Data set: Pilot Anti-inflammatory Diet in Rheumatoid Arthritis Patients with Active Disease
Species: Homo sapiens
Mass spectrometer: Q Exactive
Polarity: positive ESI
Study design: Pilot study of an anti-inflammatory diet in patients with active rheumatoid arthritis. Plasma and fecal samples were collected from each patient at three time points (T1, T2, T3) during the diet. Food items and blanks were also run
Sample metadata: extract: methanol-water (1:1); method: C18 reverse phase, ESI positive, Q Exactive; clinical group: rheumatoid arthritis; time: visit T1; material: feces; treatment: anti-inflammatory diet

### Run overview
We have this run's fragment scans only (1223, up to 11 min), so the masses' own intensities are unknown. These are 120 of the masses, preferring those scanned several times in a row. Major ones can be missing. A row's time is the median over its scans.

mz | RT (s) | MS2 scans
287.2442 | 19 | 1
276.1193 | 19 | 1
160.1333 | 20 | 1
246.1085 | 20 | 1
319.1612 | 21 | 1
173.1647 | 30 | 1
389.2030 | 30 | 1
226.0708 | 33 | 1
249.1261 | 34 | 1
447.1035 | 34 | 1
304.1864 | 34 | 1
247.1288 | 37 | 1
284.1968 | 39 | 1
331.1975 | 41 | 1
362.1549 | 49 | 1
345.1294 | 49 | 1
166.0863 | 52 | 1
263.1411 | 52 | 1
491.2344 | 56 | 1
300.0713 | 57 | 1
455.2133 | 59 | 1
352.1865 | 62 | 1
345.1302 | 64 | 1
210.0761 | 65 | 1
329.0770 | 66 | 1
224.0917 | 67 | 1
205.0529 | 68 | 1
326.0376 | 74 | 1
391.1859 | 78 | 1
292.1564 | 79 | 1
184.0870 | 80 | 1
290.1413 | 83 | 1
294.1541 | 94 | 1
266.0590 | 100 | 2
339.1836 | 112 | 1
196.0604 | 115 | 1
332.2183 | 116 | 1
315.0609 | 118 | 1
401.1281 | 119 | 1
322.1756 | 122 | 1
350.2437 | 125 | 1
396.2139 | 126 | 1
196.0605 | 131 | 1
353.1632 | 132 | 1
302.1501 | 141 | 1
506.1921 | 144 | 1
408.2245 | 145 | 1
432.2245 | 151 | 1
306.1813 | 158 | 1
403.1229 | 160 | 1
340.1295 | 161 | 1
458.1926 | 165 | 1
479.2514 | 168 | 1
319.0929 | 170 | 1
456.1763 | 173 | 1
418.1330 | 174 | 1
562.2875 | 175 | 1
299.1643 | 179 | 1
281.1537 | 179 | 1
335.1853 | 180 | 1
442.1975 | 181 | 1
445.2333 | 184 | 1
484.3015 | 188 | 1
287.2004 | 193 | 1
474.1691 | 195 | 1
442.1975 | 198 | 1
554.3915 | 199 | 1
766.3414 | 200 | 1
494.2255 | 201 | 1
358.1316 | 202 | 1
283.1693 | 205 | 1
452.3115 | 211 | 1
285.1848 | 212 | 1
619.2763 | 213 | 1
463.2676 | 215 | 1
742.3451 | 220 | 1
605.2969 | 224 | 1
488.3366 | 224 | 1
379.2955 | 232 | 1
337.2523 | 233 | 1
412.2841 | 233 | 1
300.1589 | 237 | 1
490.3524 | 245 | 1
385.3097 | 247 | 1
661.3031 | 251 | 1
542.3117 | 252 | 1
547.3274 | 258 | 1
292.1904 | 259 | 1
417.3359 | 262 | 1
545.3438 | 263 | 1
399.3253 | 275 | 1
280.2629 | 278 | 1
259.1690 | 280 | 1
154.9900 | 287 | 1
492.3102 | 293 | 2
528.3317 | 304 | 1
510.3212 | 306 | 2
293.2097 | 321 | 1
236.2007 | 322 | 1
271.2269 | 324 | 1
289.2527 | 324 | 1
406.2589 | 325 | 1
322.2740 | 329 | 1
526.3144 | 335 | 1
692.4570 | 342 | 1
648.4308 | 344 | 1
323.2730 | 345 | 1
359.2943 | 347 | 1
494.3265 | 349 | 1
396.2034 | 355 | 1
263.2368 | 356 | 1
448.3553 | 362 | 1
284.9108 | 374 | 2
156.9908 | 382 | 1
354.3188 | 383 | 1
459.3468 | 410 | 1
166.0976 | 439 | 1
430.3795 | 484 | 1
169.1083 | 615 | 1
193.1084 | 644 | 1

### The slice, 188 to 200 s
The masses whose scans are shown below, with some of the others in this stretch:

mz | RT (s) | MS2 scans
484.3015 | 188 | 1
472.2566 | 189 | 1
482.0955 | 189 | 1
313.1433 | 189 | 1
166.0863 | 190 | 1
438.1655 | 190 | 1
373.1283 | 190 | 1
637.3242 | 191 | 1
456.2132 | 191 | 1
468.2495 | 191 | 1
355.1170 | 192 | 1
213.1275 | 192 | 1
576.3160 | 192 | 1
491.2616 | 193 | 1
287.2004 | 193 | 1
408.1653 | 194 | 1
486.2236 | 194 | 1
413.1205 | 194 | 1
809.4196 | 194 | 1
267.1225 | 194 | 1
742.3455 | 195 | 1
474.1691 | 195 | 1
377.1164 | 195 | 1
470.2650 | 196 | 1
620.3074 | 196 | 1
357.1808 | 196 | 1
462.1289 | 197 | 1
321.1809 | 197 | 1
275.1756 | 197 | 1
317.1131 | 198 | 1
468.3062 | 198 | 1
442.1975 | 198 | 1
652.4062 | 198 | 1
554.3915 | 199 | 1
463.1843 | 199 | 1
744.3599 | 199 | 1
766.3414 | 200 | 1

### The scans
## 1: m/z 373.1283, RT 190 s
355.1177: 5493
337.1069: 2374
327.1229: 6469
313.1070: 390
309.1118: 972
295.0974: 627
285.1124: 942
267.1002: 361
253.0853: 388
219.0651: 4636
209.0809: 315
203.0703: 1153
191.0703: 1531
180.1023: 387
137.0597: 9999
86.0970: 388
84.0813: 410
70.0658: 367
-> C20H21O7+; most likely C20H20O7 as [M+H]+. No structure assigned.
Annotated peaks:
- 355.1177 = C20H19O6+
- 337.1069 = C20H17O5+
- 327.1229 = C19H19O5+
- 309.1118 = C19H17O4+
- 295.0974 = C18H15O4+
- 285.1124 = C17H17O4+
- 219.0651 = C12H11O4+
- 203.0703 = C12H11O3+
- 191.0703 = C11H11O3+
- 137.0597 = C8H9O2+

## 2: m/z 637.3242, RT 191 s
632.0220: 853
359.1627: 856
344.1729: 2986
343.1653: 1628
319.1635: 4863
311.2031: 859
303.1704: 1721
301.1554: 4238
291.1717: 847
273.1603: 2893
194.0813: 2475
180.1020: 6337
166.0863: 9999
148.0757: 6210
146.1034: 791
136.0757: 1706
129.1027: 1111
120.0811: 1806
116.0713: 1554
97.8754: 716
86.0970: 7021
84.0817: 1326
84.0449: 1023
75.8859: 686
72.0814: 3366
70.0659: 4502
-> Low-mass fragments fit 136.0757 C8H10NO+, 129.1027 C6H13N2O+, 120.0811 C8H10N+, 116.0713 C5H10NO2+, 86.0970 C5H12N+, 84.0449 C4H6NO+, 72.0814 C4H10N+. Possible markers: 136.0757 (tyrosine immonium), 120.0811 (phenylalanine immonium), 86.0970 (leucine or isoleucine immonium).

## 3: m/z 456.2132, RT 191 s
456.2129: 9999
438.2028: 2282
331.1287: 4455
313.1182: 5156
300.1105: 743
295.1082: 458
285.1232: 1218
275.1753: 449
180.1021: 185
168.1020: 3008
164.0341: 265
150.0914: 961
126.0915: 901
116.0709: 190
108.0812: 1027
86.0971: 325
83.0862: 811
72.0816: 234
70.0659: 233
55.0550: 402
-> C24H30N3O6+; most likely C24H29N3O6 as [M+H]+. No structure assigned.
Annotated peaks:
- 456.2129 = C24H30N3O6+ (precursor)
- 438.2028 = C24H28N3O5+
- 331.1287 = C17H19N2O5+
- 313.1182 = C17H17N2O4+
- 300.1105 = C16H16N2O4+•
- 295.1082 = C17H15N2O3+
- 285.1232 = C16H17N2O3+
- 275.1753 = C16H23N2O2+
- 168.1020 = C9H14NO2+
- 164.0341 = C8H6NO3+
- 150.0914 = C9H12NO+
- 126.0915 = C7H12NO+
- 108.0812 = C7H10N+
- 86.0971 = C5H12N+
- 83.0862 = C6H11+
- 72.0816 = C4H10N+
- 70.0659 = C4H8N+
- 55.0550 = C4H7+

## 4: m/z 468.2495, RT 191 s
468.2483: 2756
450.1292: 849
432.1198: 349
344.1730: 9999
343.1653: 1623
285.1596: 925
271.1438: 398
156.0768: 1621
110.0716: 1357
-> Tentative composition C26H34N3O5+. May be an in-source fragment.
Annotated peaks:
- 468.2483 = C26H34N3O5+ (precursor)
- 344.1730 = C19H24N2O4+•
- 343.1653 = C19H23N2O4+
- 285.1596 = C17H21N2O2+
- 156.0768 = C6H10N3O2+
- 110.0716 = C5H8N3+

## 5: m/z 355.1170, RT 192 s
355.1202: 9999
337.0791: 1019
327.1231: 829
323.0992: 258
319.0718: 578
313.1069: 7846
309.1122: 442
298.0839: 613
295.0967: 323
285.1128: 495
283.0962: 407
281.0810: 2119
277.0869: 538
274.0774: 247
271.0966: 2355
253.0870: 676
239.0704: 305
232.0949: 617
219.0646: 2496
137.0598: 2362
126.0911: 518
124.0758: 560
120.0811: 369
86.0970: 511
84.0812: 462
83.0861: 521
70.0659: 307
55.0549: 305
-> Elutes with scan 1, and the two masses fit one molecule, C20H20O7, as [M+H]+ there and [M+H-H2O]+ here. The ion is then C20H19O6+.
Annotated peaks:
- 355.1202 = C20H19O6+ (precursor)
- 327.1231 = C19H19O5+
- 313.1069 = C18H17O5+
- 309.1122 = C19H17O4+
- 295.0967 = C18H15O4+
- 285.1128 = C17H17O4+
- 283.0962 = C17H15O4+
- 281.0810 = C17H13O4+
- 277.0869 = C18H13O3+
- 271.0966 = C16H15O4+
- 253.0870 = C16H13O3+
- 219.0646 = C12H11O4+
- 137.0598 = C8H9O2+
- 83.0861 = C6H11+

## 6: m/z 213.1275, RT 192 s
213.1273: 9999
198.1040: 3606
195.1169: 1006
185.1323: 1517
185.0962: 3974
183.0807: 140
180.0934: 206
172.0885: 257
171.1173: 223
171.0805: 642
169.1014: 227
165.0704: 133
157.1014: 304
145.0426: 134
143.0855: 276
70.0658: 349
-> Composition C15H17O+; not identified further.
Annotated peaks:
- 213.1273 = C15H17O+ (precursor)
- 198.1040 = C14H14O+•
- 195.1169 = C15H15+
- 185.1323 = C14H17+
- 185.0962 = C13H13O+
- 171.1173 = C13H15+
- 171.0805 = C12H11O+
- 169.1014 = C13H13+
- 157.1014 = C12H13+
- 143.0855 = C11H11+

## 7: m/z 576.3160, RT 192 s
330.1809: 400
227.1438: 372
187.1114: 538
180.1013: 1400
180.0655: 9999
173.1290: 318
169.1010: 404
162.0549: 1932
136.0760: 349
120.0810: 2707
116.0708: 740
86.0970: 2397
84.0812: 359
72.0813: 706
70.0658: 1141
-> Low-mass fragments fit 120.0810 C8H10N+, 116.0708 C5H10NO2+, 86.0970 C5H12N+, 72.0813 C4H10N+, 70.0658 C4H8N+. Possible markers: 120.0810 (phenylalanine immonium), 86.0970 (leucine or isoleucine immonium).

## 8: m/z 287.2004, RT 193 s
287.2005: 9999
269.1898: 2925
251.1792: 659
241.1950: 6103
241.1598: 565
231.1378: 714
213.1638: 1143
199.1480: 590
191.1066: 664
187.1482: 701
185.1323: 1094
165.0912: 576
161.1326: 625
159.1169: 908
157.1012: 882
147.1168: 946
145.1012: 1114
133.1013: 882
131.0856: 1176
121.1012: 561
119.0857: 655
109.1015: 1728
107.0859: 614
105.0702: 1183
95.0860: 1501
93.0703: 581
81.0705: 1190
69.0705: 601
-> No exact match. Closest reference: Alloalantolactone, C=C1C(=O)OC2CC3(C)CCCC(C)=C3CC12 ([M+H]+ 233.1536), shifted by +54.0470 (+C4H6). Ion C19H27O2+, neutral C19H26O2. The link is tentative.
Annotated peaks:
- 287.2005 = C19H27O2+ (precursor)
- 269.1898 = C19H25O+
- 251.1792 = C19H23+
- 241.1950 = C18H25+
- 241.1598 = C17H21O+
- 231.1378 = C15H19O2+
- 213.1638 = C16H21+
- 199.1480 = C15H19+
- 191.1066 = C12H15O2+
- 187.1482 = C14H19+
- 185.1323 = C14H17+
- 161.1326 = C12H17+
- 159.1169 = C12H15+
- 157.1012 = C12H13+
- 147.1168 = C11H15+
- 145.1012 = C11H13+
- 133.1013 = C10H13+
- 131.0856 = C10H11+
- 121.1012 = C9H13+
- 119.0857 = C9H11+
- 109.1015 = C8H13+
- 107.0859 = C8H11+
- 105.0702 = C8H9+
- 95.0860 = C7H11+
- 93.0703 = C7H9+
- 81.0705 = C6H9+
- 69.0705 = C5H9+

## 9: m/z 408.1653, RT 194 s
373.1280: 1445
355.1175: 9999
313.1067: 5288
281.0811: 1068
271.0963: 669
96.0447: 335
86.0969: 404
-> C20H26NO8+; most likely C20H22O8 as [M+NH4]+. No structure assigned.
Annotated peaks:
- 373.1280 = C20H21O7+
- 355.1175 = C20H19O6+
- 313.1067 = C18H17O5+
- 281.0811 = C17H13O4+
- 271.0963 = C16H15O4+
Ranked candidates for C20H22O8 [M+NH4]+:
- COc1cc(CCC(=O)O)cc(-c2cc(CCC(=O)O)cc(OC)c2O)c1O, p=19%
- other, p=81%

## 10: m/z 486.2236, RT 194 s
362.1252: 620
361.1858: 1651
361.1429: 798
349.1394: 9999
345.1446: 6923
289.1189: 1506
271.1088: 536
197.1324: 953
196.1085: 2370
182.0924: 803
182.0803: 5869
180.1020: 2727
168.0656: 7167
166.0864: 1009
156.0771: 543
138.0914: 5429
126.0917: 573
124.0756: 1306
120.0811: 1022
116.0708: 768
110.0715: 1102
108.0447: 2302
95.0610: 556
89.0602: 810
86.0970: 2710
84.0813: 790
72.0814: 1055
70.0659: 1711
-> Low-mass fragments fit 168.0656 C8H10NO3+, 156.0771 C6H10N3O2+, 138.0914 C8H12NO+, 126.0917 C7H12NO+, 124.0756 C7H10NO+, 120.0811 C8H10N+, 116.0708 C5H10NO2+, 110.0715 C5H8N3+, 108.0447 C6H6NO+, 95.0610 C5H7N2+, 89.0602 C4H9O2+, 86.0970 C5H12N+, 84.0813 C5H10N+, 72.0814 C4H10N+. Possible markers: 86.0970 (leucine or isoleucine immonium). Candidate ion formulas, none certain: C25H32N3O7+, score 0.20.

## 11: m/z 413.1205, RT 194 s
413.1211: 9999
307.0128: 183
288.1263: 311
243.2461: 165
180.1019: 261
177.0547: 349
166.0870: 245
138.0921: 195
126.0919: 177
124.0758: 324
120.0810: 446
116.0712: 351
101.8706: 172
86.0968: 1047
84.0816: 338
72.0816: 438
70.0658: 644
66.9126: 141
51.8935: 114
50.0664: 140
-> Appears at about the same time as scan 9, and the two masses fit one molecule, C20H22O8, as [M+NH4]+ there and [M+Na]+ here. Without that clue: Low-mass fragments fit 166.0870 C9H12NO2+, 138.0921 C8H12NO+, 126.0919 C7H12NO+, 124.0758 C7H10NO+, 120.0810 C8H10N+, 116.0712 C5H10NO2+, 86.0968 C5H12N+, 70.0658 C4H8N+. Possible markers: 120.0810 (phenylalanine immonium), 86.0968 (leucine or isoleucine immonium), 70.0658 (proline immonium).

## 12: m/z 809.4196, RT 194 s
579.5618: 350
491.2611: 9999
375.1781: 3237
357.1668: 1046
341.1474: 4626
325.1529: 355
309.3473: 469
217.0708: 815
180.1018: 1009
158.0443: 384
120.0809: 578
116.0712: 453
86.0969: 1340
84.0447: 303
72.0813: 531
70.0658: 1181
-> Low-mass fragments fit 120.0809 C8H10N+, 86.0969 C5H12N+, 72.0813 C4H10N+, 70.0658 C4H8N+.

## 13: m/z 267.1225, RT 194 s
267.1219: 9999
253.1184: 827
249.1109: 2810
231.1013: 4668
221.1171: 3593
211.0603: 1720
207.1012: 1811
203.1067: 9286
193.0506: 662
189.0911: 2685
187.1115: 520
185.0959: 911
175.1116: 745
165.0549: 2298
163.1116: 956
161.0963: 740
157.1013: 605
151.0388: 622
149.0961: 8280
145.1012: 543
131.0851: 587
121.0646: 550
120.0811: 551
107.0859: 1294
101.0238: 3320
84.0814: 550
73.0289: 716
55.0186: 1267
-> Tentative composition C14H19O5+.
Annotated peaks:
- 267.1219 = C14H19O5+ (precursor)
- 231.1013 = C14H15O3+
- 221.1171 = C13H17O3+
- 211.0603 = C10H11O5+
- 207.1012 = C12H15O3+
- 203.1067 = C13H15O2+
- 193.0506 = C10H9O4+
- 189.0911 = C12H13O2+
- 187.1115 = C13H15O+
- 185.0959 = C13H13O+
- 175.1116 = C12H15O+
- 165.0549 = C9H9O3+
- 163.1116 = C11H15O+
- 161.0963 = C11H13O+
- 157.1013 = C12H13+
- 151.0388 = C8H7O3+
- 149.0961 = C10H13O+
- 145.1012 = C11H13+
- 131.0851 = C10H11+
- 121.0646 = C8H9O+
- 107.0859 = C8H11+
- 101.0238 = C4H5O3+
- 73.0289 = C3H5O2+
- 55.0186 = C3H3O+

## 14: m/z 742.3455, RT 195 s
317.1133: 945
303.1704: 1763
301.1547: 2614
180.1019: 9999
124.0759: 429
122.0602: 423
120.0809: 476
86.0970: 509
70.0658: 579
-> Low-mass fragments fit 86.0970 C5H12N+, 70.0658 C4H8N+.

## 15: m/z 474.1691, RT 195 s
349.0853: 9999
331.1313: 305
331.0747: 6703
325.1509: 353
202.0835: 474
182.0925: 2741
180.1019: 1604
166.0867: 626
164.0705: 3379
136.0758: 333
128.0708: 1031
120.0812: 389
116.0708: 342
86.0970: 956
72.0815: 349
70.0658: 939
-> Low-mass fragments fit 166.0867 C9H12NO2+, 128.0708 C6H10NO2+, 86.0970 C5H12N+. Candidate ion formulas, none certain: C23H28N3O6S+, score 0.45.

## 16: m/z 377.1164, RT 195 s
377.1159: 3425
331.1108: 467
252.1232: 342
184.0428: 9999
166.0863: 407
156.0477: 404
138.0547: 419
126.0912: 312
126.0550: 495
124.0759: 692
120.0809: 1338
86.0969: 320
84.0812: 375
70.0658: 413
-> Candidate ion formulas, none certain: C18H21N2O5S+, score 0.88. If right, neutral C18H20N2O5S, [M+H]+. If C18H21N2O5S+: assigned product ions: 331.1108 C17H19N2O3S+, 184.0428 C8H10NO2S+, 166.0863 C9H12NO2+, 156.0477 C7H10NOS+, 138.0547 C7H8NO2+, 126.0550 C6H8NO2+, 124.0759 C7H10NO+, 120.0809 C8H10N+, 70.0658 C4H8N+.

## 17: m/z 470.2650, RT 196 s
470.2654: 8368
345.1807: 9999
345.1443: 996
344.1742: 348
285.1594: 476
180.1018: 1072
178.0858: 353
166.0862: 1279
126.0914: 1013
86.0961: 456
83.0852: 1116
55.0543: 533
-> Tentative composition C26H36N3O5+. May be an in-source fragment.
Annotated peaks:
- 470.2654 = C26H36N3O5+ (precursor)
- 345.1807 = C19H25N2O4+
- 345.1443 = C18H21N2O5+
- 285.1594 = C17H21N2O2+
- 180.1018 = C10H14NO2+
- 166.0862 = C9H12NO2+
- 126.0914 = C7H12NO+
- 86.0961 = C5H12N+
- 83.0852 = C6H11+
- 55.0543 = C4H7+

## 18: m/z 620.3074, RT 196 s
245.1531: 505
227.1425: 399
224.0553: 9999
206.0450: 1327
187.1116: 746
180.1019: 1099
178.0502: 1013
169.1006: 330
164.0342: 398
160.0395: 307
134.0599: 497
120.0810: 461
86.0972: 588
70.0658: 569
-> Candidate ion formulas, none certain: C32H46NO11+, score 0.27.

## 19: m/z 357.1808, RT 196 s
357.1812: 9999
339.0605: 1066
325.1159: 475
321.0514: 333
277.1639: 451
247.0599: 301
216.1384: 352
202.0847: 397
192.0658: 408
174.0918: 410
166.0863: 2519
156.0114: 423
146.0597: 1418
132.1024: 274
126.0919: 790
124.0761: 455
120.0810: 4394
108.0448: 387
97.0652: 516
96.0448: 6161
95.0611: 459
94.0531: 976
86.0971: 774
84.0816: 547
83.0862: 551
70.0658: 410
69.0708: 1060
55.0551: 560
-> C20H25N2O4+; most likely C20H24N2O4 as [M+H]+. No structure assigned.
Annotated peaks:
- 357.1812 = C20H25N2O4+ (precursor)
- 216.1384 = C14H18NO+
- 192.0658 = C10H10NO3+
- 174.0918 = C11H12NO+
- 166.0863 = C9H12NO2+
- 146.0597 = C9H8NO+
- 132.1024 = C6H14NO2+
- 126.0919 = C7H12NO+
- 124.0761 = C7H10NO+
- 120.0810 = C8H10N+
- 108.0448 = C6H6NO+
- 97.0652 = C6H9O+
- 96.0448 = C5H6NO+
- 95.0611 = C5H7N2+
- 94.0531 = C5H6N2+•
- 86.0971 = C5H12N+
- 84.0816 = C5H10N+
- 83.0862 = C6H11+
- 70.0658 = C4H8N+
- 69.0708 = C5H9+
- 55.0551 = C4H7+

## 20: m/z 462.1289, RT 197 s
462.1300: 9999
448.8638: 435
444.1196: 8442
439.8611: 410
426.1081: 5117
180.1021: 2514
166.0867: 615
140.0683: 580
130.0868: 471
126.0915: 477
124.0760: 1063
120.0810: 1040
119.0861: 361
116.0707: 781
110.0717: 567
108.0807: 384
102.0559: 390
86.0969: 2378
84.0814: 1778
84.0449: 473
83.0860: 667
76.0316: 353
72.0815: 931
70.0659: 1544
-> Neutral losses: H2O to 444.1196, 2 H2O to 426.1081. Candidate ion formulas, none certain: C24H20N3O7+, score 0.82; C21H26ClNNaO7+, score 0.16. If right, neutral C24H19N3O7, [M+H]+. If C24H20N3O7+: assigned ions: 444.1196 C24H18N3O6+, 426.1081 C24H16N3O5+, 166.0867 C9H12NO2+, 124.0760 C7H10NO+, 120.0810 C8H10N+, 119.0861 C9H11+, 116.0707 C5H10NO2+, 110.0717 C5H8N3+, 108.0807 C7H10N+, 102.0559 C4H8NO2+, 84.0814 C5H10N+, 84.0449 C4H6NO+, 83.0860 C6H11+, 72.0815 C4H10N+, 70.0659 C4H8N+.

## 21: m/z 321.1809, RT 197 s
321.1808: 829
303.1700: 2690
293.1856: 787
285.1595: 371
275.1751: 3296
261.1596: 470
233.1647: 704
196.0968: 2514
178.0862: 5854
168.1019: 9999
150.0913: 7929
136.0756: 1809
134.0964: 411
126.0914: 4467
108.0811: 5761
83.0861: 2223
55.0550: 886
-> C17H25N2O4+; most likely C17H24N2O4 as [M+H]+. No structure assigned.
Annotated peaks:
- 321.1808 = C17H25N2O4+ (precursor)
- 303.1700 = C17H23N2O3+
- 293.1856 = C16H25N2O3+
- 275.1751 = C16H23N2O2+
- 261.1596 = C15H21N2O2+
- 233.1647 = C14H21N2O+
- 196.0968 = C10H14NO3+
- 178.0862 = C10H12NO2+
- 168.1019 = C9H14NO2+
- 150.0913 = C9H12NO+
- 136.0756 = C8H10NO+
- 134.0964 = C9H12N+
- 126.0914 = C7H12NO+
- 108.0811 = C7H10N+
- 83.0861 = C6H11+
- 55.0550 = C4H7+

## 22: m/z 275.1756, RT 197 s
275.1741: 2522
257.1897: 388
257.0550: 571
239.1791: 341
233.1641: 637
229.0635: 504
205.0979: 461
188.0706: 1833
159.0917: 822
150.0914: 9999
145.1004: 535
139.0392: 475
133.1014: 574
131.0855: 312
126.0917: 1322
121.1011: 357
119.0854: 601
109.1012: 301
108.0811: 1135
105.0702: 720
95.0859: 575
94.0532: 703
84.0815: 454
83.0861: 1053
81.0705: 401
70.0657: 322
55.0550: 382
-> Low-mass fragments fit 159.0917 C10H11N2+, 150.0914 C9H12NO+, 133.1014 C10H13+, 126.0917 C7H12NO+, 119.0854 C9H11+, 108.0811 C7H10N+, 105.0702 C8H9+, 95.0859 C7H11+, 83.0861 C6H11+. Candidate ion formulas, none certain: C16H23N2O2+, score 0.48.

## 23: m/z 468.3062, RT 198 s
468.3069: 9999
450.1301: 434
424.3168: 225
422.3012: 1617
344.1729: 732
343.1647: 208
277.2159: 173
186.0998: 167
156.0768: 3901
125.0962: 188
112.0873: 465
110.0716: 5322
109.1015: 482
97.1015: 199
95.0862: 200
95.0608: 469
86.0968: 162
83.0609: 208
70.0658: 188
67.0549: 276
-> C24H42N3O6+; most likely C24H41N3O6 as [M+H]+. No structure assigned.
Annotated peaks:
- 468.3069 = C24H42N3O6+ (precursor)
- 424.3168 = C23H42N3O4+
- 422.3012 = C23H40N3O4+
- 156.0768 = C6H10N3O2+
- 112.0873 = C5H10N3+
- 110.0716 = C5H8N3+
- 109.1015 = C8H13+
- 95.0608 = C5H7N2+
- 67.0549 = C5H7+

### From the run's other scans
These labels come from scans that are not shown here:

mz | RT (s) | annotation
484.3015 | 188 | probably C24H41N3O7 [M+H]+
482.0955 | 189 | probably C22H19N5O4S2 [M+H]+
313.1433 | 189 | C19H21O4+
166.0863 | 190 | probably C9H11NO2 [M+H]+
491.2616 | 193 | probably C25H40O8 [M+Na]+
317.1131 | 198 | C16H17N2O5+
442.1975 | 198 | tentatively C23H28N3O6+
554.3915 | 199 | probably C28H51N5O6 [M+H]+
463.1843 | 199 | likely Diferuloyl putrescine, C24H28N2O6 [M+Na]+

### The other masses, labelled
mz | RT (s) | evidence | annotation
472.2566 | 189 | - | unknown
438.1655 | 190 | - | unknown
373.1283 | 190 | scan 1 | probably C20H20O7 [M+H]+
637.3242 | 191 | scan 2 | unknown
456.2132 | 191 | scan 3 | probably C24H29N3O6 [M+H]+
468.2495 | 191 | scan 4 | tentatively C26H34N3O5+
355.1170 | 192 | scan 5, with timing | probably [M+H-H2O]+ of the molecule that gives 373.1283 (C20H20O7)
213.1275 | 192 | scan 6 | C15H17O+
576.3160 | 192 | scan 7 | unknown
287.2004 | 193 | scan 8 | probably C19H26O2 [M+H]+
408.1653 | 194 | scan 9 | probably C20H22O8 [M+NH4]+
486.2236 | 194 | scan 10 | unknown
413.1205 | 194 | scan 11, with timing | probably [M+Na]+ of the molecule that gives 408.1653 (C20H22O8)
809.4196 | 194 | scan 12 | unknown
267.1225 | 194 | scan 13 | tentatively C14H19O5+
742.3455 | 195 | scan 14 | unknown
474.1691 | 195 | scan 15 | unknown
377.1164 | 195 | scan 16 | unknown
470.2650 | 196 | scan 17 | tentatively C26H36N3O5+
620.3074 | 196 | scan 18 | unknown
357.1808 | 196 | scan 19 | probably C20H24N2O4 [M+H]+
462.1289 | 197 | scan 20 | unknown
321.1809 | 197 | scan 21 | probably C17H24N2O4 [M+H]+
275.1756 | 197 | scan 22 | unknown
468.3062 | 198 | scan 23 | probably C24H41N3O6 [M+H]+
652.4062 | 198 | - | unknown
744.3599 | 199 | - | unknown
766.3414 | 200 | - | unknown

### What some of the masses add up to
- At 190 s, 2 masses probably come from one molecule, C20H20O7: 373.1283 [M+H]+ and 355.1170 [M+H-H2O]+.
- At 194 s, 2 masses probably come from one molecule, C20H22O8: 408.1653 [M+NH4]+ and 413.1205 [M+Na]+.